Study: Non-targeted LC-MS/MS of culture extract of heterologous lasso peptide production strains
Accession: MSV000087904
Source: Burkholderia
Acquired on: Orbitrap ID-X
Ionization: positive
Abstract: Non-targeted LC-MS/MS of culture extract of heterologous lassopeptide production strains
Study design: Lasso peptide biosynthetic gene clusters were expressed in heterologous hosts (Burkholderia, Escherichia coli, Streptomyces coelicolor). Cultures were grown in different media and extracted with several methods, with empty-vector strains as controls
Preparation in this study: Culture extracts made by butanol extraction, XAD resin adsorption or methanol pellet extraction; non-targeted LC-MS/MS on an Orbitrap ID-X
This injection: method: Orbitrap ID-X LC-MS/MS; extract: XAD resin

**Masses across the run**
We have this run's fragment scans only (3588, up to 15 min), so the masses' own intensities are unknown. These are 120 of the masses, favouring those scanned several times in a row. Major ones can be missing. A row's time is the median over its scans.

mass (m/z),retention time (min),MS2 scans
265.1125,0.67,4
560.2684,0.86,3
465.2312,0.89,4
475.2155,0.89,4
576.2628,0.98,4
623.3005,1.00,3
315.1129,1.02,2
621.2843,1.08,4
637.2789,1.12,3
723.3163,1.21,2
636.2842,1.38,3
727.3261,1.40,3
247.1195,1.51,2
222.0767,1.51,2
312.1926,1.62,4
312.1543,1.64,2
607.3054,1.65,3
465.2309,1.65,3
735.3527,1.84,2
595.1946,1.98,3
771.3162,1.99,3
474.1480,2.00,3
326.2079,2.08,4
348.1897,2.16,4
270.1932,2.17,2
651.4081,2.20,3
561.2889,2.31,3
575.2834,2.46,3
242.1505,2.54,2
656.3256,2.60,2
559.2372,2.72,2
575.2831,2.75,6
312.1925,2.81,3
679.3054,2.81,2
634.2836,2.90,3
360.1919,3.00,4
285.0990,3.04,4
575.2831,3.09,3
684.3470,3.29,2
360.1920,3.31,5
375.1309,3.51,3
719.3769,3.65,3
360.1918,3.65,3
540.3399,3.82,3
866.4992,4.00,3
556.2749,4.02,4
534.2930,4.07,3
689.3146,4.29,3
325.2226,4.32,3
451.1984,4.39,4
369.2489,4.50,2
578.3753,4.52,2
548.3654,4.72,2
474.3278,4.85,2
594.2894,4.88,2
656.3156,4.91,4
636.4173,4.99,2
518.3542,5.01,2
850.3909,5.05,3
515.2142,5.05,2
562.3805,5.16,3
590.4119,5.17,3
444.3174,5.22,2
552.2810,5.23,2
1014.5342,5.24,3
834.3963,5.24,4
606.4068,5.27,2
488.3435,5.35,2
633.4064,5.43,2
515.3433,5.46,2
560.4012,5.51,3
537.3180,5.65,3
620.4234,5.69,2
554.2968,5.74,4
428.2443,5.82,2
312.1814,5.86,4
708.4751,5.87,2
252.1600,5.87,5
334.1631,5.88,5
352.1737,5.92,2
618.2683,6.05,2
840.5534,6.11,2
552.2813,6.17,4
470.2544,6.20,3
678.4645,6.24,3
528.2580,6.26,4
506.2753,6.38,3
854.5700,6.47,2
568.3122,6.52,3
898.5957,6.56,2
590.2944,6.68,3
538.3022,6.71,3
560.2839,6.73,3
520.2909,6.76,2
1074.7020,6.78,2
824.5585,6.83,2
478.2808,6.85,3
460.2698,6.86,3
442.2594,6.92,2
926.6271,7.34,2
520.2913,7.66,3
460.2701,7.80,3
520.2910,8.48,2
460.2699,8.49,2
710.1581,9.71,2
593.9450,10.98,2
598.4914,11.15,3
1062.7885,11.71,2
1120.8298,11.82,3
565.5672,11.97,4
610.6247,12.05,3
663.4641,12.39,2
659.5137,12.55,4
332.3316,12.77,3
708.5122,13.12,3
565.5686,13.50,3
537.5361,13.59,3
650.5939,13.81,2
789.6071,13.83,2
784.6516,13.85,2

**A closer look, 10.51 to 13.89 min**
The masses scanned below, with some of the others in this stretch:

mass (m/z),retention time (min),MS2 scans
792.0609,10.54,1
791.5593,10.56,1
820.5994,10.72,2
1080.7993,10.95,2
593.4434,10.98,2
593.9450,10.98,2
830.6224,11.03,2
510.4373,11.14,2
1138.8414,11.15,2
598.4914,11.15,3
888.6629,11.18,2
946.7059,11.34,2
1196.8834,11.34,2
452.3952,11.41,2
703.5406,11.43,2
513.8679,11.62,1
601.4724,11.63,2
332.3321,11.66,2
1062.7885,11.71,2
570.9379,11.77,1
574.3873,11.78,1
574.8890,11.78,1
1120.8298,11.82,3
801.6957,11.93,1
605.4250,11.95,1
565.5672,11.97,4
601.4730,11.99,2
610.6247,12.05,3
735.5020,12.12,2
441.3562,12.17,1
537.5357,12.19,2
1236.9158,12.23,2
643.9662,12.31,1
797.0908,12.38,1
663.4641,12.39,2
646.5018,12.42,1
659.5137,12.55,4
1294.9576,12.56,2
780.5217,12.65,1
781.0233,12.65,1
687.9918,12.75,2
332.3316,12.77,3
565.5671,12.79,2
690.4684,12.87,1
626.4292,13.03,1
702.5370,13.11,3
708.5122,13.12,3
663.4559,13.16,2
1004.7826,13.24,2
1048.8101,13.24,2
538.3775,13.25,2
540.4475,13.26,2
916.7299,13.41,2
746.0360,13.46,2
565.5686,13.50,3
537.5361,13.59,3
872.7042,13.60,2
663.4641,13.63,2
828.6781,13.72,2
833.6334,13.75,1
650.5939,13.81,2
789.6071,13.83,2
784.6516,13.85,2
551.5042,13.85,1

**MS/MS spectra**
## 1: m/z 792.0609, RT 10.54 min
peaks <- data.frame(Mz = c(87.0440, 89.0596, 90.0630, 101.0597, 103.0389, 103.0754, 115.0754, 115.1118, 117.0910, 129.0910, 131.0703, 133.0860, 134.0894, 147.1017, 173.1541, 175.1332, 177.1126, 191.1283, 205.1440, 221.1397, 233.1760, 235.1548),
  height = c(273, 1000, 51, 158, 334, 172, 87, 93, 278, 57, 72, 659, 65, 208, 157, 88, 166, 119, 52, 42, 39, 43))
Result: Small ions: 173.1541 C10H21O2+, 147.1017 C7H15O3+, 131.0703 C6H11O3+, 129.0910 C7H13O2+, 117.0910 C6H13O2+, 115.1118 C7H15O+, 115.0754 C6H11O2+, 103.0754 C5H11O2+, 103.0389 C4H7O3+, 101.0597 C5H9O2+, 89.0596 C4H9O2+, 87.0440 C4H7O2+. Often a marker: 89.0596 (polyethylene glycol unit); isomers are possible. No formula scored well. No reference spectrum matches.

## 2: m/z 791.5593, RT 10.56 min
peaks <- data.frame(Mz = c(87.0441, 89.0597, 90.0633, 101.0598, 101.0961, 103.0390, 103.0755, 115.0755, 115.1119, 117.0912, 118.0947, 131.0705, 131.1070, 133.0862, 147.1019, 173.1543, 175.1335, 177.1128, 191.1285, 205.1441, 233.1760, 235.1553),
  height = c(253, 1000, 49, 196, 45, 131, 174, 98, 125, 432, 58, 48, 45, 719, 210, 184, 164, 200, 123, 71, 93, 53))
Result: Small ions: 147.1019 C7H15O3+, 117.0912 C6H13O2+, 115.1119 C7H15O+, 115.0755 C6H11O2+, 103.0755 C5H11O2+, 103.0390 C4H7O3+, 101.0598 C5H9O2+, 89.0597 C4H9O2+, 87.0441 C4H7O2+. Often a marker: 89.0597 (polyethylene glycol unit); isomers are possible. No formula scored well. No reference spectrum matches.

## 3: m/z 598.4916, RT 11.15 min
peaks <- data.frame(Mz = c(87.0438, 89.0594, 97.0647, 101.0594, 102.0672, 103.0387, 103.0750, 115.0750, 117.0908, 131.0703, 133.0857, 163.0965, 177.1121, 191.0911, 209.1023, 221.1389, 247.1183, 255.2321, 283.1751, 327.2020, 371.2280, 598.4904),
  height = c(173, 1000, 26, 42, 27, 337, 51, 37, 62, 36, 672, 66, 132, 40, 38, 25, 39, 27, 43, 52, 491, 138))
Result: Ion C31H68NO9+, likely [M+NH4]+ of C31H64O9; structure open.
Possible structures for C31H64O9 [M+NH4]+ (probability):
CCCCCCCCCCCCCCCOCCOCCOCCOCCOCCOCCOCCOCCO (26%)
CCCCCCCCCCCCCC(C)OCCOCCOCCOCCOCCOCCOCCOCCO (in silico) (5%)
CC(C)CCCC(C)CCCC(C)CCOCCOCCOCCOCCOCCOCCOCCOCCO (4%)
something else (65%)
Peaks:
598.4904 C31H68NO9+ precursor
371.2280 C16H35O9+
327.2020 C14H31O8+
283.1751 C12H27O7+
191.0911 C8H15O5+
163.0965 C7H15O4+
117.0908 C6H13O2+
103.0750 C5H11O2+
103.0387 C4H7O3+
101.0594 C5H9O2+
87.0438 C4H7O2+

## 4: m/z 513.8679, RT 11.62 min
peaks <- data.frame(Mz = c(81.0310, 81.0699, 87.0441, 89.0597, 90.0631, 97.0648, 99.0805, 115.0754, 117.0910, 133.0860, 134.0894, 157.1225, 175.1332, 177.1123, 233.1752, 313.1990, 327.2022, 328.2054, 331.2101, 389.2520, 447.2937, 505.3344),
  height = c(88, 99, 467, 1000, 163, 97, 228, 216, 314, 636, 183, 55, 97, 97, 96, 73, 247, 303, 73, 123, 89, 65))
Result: Small ions: 157.1225 C9H17O2+, 117.0910 C6H13O2+, 115.0754 C6H11O2+, 99.0805 C6H11O+, 97.0648 C6H9O+, 89.0597 C4H9O2+, 87.0441 C4H7O2+, 81.0699 C6H9+. Often a marker: 89.0597 (polyethylene glycol unit); isomers are possible. No formula scored well. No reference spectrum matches.

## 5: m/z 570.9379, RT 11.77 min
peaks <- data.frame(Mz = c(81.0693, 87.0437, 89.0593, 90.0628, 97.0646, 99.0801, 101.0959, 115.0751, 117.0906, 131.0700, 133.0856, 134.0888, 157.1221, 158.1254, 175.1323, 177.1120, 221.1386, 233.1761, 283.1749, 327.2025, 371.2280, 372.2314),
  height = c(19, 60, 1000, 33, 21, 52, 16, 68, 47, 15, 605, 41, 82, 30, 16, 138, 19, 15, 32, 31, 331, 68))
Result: Small ions: 157.1221 C9H17O2+, 115.0751 C6H11O2+, 99.0801 C6H11O+, 89.0593 C4H9O2+, 87.0437 C4H7O2+. Often a marker: 89.0593 (polyethylene glycol unit); isomers are possible. No formula scored well. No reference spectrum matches.

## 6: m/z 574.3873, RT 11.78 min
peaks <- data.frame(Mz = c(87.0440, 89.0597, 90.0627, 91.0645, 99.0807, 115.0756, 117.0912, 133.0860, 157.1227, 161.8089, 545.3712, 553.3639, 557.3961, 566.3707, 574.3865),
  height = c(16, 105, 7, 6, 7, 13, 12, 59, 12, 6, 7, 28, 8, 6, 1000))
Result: Candidate ion formulas, none certain: C30H57NO7P+, score 0.51. If right, neutral C30H56NO7P, [M+H]+. If C30H57NO7P+: fragments: 157.1227 C9H17O2+, 117.0912 C6H13O2+, 115.0756 C6H11O2+, 99.0807 C6H11O+, 87.0440 C4H7O2+. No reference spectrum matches.

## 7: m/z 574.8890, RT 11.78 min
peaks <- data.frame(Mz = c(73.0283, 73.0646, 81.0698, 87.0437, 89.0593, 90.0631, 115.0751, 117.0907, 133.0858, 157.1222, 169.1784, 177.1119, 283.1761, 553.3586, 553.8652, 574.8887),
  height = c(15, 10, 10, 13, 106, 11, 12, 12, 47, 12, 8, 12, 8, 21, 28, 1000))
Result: Small ions: 157.1222 C9H17O2+, 117.0907 C6H13O2+, 115.0751 C6H11O2+, 89.0593 C4H9O2+, 87.0437 C4H7O2+, 81.0698 C6H9+, 73.0646 C4H9O+, 73.0283 C3H5O2+. Often a marker: 89.0593 (polyethylene glycol unit); isomers are possible. No formula scored well. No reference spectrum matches.

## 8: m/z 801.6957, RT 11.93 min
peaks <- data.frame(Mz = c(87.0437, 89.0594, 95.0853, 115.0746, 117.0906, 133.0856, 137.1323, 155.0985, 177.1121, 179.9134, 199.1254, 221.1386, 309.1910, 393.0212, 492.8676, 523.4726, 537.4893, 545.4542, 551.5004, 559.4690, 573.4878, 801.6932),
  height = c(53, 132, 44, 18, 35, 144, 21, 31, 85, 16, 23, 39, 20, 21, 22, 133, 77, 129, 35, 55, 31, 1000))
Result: Tentative composition C49H94NaO6+.
Peaks:
801.6932 C49H94NaO6+ precursor
559.4690 C34H64NaO4+
551.5004 C33H68NaO4+
545.4542 C33H62NaO4+
537.4893 C34H65O4+
523.4726 C33H63O4+
137.1323 C10H17+
117.0906 C6H13O2+
115.0746 C6H11O2+
95.0853 C7H11+
87.0437 C4H7O2+

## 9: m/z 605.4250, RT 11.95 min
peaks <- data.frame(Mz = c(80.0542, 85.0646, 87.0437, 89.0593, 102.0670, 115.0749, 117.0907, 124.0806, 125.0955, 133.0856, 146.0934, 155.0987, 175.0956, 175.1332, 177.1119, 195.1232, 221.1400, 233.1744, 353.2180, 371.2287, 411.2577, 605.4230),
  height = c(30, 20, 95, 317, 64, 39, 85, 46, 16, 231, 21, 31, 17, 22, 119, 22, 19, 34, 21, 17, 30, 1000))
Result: [M+Na]+ of C30H62O10; probably Polidocanol, CCCCCCCCCCCCOCCOCCOCCOCCOCCOCCOCCOCCOCCO or a near isomer. Likely class: Organooxygen compounds. This ion alone may not settle the call.
Peaks:
605.4230 C30H62NaO10+ precursor
411.2577 C19H39O9+
371.2287 C16H35O9+
353.2180 C16H33O8+
233.1744 C12H25O4+
195.1232 C8H19O5+
177.1119 C8H17O4+
175.1332 C9H19O3+
175.0956 C8H15O4+
125.0955 C8H13O+
117.0907 C6H13O2+
115.0749 C6H11O2+
89.0593 C4H9O2+
87.0437 C4H7O2+
85.0646 C5H9O+

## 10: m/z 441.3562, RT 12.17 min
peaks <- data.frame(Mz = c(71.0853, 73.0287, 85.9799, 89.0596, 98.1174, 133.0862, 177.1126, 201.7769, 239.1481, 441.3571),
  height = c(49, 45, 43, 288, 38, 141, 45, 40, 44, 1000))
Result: Small ions: 89.0596 C4H9O2+, 73.0287 C3H5O2+, 71.0853 C5H11+. Often a marker: 89.0596 (polyethylene glycol unit); isomers are possible. Candidate ion formulas, none certain: C24H50NaO5+, score 0.13. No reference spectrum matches.

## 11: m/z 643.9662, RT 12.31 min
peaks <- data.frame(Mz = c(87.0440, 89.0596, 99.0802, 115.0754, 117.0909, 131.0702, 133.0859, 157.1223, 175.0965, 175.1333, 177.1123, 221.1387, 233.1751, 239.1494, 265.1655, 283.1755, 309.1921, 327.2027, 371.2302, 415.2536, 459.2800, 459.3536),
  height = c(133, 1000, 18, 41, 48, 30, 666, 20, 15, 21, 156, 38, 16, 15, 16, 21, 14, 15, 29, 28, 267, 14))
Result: Small ions: 89.0596 C4H9O2+, 87.0440 C4H7O2+. Often a marker: 89.0596 (polyethylene glycol unit); isomers are possible. No formula scored well. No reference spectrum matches.

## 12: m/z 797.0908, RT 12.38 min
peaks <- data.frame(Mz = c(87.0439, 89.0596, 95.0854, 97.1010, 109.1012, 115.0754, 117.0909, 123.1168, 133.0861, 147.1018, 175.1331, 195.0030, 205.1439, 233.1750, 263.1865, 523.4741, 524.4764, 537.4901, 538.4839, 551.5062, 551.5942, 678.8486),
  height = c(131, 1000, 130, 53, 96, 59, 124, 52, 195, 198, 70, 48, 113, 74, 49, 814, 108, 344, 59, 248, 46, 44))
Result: Small ions: 147.1018 C7H15O3+, 123.1168 C9H15+, 117.0909 C6H13O2+, 115.0754 C6H11O2+, 109.1012 C8H13+, 97.1010 C7H13+, 95.0854 C7H11+, 89.0596 C4H9O2+, 87.0439 C4H7O2+. Often a marker: 89.0596 (polyethylene glycol unit); isomers are possible. No formula scored well. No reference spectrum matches.

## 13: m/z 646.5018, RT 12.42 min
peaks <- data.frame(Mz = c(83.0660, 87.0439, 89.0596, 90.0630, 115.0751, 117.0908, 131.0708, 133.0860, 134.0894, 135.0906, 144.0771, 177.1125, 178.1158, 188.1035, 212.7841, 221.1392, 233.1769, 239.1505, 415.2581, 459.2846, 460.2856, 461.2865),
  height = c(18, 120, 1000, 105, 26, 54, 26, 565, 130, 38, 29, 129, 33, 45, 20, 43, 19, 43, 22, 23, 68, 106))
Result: Tentative composition C32H70NO11+. The selected precursor is its M+2 isotope peak.

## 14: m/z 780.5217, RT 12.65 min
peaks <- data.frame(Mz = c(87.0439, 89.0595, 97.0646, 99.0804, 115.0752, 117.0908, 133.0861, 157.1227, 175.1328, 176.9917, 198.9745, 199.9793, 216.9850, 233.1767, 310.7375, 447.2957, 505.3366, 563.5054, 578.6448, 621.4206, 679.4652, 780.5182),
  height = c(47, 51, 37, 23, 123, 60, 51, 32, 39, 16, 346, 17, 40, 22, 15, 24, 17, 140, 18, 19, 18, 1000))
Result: Small ions: 157.1227 C9H17O2+, 117.0908 C6H13O2+, 115.0752 C6H11O2+, 99.0804 C6H11O+, 97.0646 C6H9O+, 89.0595 C4H9O2+, 87.0439 C4H7O2+. No formula scored well. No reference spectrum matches.

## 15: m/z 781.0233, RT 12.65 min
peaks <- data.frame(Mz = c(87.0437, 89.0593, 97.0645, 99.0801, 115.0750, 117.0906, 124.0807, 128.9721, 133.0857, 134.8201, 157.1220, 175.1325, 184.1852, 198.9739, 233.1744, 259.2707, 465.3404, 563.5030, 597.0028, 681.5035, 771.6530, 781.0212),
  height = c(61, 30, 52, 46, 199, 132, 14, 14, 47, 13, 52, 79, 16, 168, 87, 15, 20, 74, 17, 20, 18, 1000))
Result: Small ions: 157.1220 C9H17O2+, 117.0906 C6H13O2+, 115.0750 C6H11O2+, 99.0801 C6H11O+, 97.0645 C6H9O+, 89.0593 C4H9O2+, 87.0437 C4H7O2+. Often a marker: 89.0593 (polyethylene glycol unit); isomers are possible. No formula scored well. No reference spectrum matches.

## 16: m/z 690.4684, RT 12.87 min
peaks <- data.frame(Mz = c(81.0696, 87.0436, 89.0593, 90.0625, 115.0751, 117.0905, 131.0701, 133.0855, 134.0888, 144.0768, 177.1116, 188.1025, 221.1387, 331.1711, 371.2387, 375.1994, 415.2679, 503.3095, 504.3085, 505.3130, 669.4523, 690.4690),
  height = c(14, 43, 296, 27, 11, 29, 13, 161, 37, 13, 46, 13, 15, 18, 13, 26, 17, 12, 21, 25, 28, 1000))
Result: Small ions: 89.0593 C4H9O2+, 87.0436 C4H7O2+. Often a marker: 89.0593 (polyethylene glycol unit); isomers are possible. Candidate ion formulas, none certain: C36H65N3NaO8+, score 0.23. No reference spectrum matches.

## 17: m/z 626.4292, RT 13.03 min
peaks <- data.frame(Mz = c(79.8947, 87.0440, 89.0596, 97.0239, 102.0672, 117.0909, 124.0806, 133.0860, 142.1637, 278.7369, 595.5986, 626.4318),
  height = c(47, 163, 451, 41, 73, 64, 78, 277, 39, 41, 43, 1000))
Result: Small ions: 117.0909 C6H13O2+, 89.0596 C4H9O2+, 87.0440 C4H7O2+. Often a marker: 89.0596 (polyethylene glycol unit); isomers are possible. Candidate ion formulas, none certain: C34H60NO9+, score 0.10. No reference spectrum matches.

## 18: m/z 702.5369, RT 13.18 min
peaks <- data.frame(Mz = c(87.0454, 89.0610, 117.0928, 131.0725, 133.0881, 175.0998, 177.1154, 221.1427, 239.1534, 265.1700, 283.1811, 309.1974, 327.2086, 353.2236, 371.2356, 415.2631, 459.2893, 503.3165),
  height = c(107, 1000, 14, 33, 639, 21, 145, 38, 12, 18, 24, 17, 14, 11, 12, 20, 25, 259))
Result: Tentative composition C35H76NO12+.

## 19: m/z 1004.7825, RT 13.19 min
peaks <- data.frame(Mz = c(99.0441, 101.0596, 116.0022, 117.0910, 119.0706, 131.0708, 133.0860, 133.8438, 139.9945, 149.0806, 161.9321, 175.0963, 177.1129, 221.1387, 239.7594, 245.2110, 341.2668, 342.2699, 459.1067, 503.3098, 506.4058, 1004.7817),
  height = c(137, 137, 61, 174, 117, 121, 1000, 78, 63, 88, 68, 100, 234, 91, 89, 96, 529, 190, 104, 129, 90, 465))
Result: Small ions: 131.0708 C6H11O3+, 119.0706 C5H11O3+, 117.0910 C6H13O2+, 101.0596 C5H9O2+, 99.0441 C5H7O2+. No formula scored well. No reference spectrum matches.

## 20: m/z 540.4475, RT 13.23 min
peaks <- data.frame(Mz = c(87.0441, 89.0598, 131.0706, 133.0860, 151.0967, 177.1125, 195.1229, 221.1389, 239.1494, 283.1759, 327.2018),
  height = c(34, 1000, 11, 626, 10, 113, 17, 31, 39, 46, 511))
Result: Tentatively CCCCCCCCCCCCCCOCCOCCOCCOCCOCCOCCOCCO or a related isomer (C28H58O8, [M+NH4]+). Likely class: Organooxygen compounds.
Peaks:
327.2018 C14H31O8+
283.1759 C12H27O7+

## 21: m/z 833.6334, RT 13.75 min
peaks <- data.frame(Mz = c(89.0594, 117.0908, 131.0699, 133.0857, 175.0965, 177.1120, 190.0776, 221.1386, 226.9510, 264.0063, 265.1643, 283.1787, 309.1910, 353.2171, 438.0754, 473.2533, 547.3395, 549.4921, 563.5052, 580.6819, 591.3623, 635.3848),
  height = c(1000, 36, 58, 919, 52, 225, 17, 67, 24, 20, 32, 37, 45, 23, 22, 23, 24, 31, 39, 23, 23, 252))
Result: Small ions: 131.0699 C6H11O3+, 89.0594 C4H9O2+. Often a marker: 89.0594 (polyethylene glycol unit); isomers are possible. No formula scored well. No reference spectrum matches.

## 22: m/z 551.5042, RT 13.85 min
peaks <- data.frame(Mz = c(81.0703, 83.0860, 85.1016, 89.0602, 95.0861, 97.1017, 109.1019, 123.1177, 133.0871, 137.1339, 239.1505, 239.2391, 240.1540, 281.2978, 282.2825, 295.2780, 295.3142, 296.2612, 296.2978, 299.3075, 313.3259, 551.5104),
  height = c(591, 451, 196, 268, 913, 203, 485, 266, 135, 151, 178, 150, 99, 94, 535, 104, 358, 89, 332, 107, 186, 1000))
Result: Small ions: 97.1017 C7H13+, 95.0861 C7H11+, 89.0602 C4H9O2+, 85.1016 C6H13+, 83.0860 C6H11+, 81.0703 C6H9+. Often a marker: 89.0602 (polyethylene glycol unit); isomers are possible. No formula scored well. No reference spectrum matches.

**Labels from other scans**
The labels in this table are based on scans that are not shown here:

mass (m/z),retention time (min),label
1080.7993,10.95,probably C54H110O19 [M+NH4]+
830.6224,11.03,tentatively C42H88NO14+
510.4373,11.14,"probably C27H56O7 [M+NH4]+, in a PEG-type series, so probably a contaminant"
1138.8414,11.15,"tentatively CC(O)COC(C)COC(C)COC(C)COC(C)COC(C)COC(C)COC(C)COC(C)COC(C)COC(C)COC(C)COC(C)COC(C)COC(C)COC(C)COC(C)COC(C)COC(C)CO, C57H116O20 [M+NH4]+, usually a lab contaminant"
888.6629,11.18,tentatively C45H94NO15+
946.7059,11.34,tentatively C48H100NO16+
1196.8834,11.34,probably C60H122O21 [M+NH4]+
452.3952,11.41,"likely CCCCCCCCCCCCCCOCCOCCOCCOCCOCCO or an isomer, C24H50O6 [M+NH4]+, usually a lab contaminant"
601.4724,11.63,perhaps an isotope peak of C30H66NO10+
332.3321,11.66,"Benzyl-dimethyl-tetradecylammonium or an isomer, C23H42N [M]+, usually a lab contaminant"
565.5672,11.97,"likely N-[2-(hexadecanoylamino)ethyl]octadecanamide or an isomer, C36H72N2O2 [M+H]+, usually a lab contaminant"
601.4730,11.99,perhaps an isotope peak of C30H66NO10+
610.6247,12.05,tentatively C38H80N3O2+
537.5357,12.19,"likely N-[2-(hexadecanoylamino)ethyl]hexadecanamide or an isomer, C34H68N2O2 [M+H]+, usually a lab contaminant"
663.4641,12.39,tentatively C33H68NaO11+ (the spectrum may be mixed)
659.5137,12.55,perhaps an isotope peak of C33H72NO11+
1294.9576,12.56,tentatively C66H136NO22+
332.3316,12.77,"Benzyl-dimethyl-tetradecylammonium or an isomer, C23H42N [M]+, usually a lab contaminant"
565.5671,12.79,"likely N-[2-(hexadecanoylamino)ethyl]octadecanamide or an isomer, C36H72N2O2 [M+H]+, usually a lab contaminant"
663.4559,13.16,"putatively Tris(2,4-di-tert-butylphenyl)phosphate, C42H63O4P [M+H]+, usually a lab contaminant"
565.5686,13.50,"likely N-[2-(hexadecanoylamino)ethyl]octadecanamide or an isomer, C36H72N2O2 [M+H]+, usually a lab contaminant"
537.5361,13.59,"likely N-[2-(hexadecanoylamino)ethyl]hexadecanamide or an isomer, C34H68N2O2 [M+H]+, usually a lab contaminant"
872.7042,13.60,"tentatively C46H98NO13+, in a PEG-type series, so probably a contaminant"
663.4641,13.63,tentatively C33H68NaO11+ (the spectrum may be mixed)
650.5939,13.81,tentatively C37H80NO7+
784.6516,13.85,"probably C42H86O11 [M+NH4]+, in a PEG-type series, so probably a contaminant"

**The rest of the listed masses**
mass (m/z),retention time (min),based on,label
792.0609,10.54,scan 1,unlabelled
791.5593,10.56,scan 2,unlabelled
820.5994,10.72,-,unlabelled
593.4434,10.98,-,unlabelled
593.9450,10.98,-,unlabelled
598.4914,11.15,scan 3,"probably C31H64O9 [M+NH4]+, in a PEG-type series, so probably a contaminant"
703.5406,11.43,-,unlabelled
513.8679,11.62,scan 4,unlabelled
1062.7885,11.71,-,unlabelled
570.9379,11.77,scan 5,unlabelled
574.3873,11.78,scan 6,unlabelled
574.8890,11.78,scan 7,unlabelled
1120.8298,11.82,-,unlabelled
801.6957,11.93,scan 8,tentatively C49H94NaO6+
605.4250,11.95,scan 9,"likely Polidocanol or an isomer, C30H62O10 [M+Na]+, usually a lab contaminant"
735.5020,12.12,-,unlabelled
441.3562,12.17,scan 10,unlabelled
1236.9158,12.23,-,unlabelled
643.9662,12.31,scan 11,unlabelled
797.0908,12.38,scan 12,unlabelled
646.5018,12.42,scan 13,perhaps an isotope peak of C32H70NO11+
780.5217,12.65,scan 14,unlabelled
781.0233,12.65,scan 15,unlabelled
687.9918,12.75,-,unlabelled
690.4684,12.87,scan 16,unlabelled
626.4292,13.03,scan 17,unlabelled
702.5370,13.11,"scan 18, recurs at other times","tentatively C35H76NO12+ (perhaps background, or a peak's tail)"
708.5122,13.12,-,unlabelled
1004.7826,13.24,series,"likely a PEG-type polymer or detergent, one of a series 44.026 Da apart in neutral mass"
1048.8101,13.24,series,"likely a PEG-type polymer or detergent, one of a series 44.026 Da apart in neutral mass"
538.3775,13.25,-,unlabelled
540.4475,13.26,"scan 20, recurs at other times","tentatively CCCCCCCCCCCCCCOCCOCCOCCOCCOCCOCCOCCO or an isomer, C28H58O8 [M+NH4]+, usually a lab contaminant (perhaps background, or a peak's tail)"
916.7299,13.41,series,"likely a PEG-type polymer or detergent, one of a series 44.026 Da apart in neutral mass"
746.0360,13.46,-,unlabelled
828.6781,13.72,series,"likely a PEG-type polymer or detergent, one of a series 44.026 Da apart in neutral mass"
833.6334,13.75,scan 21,unlabelled
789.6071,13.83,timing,"probably [M+Na]+ of the molecule that gives 784.6516 (C42H86O11), in a PEG-type series, so probably a contaminant"
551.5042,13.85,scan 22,unlabelled

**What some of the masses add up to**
- At 13.85 min, 2 masses probably come from one molecule, C42H86O11, in a PEG-type series, so probably a contaminant: 784.6516 [M+NH4]+ and 789.6071 [M+Na]+.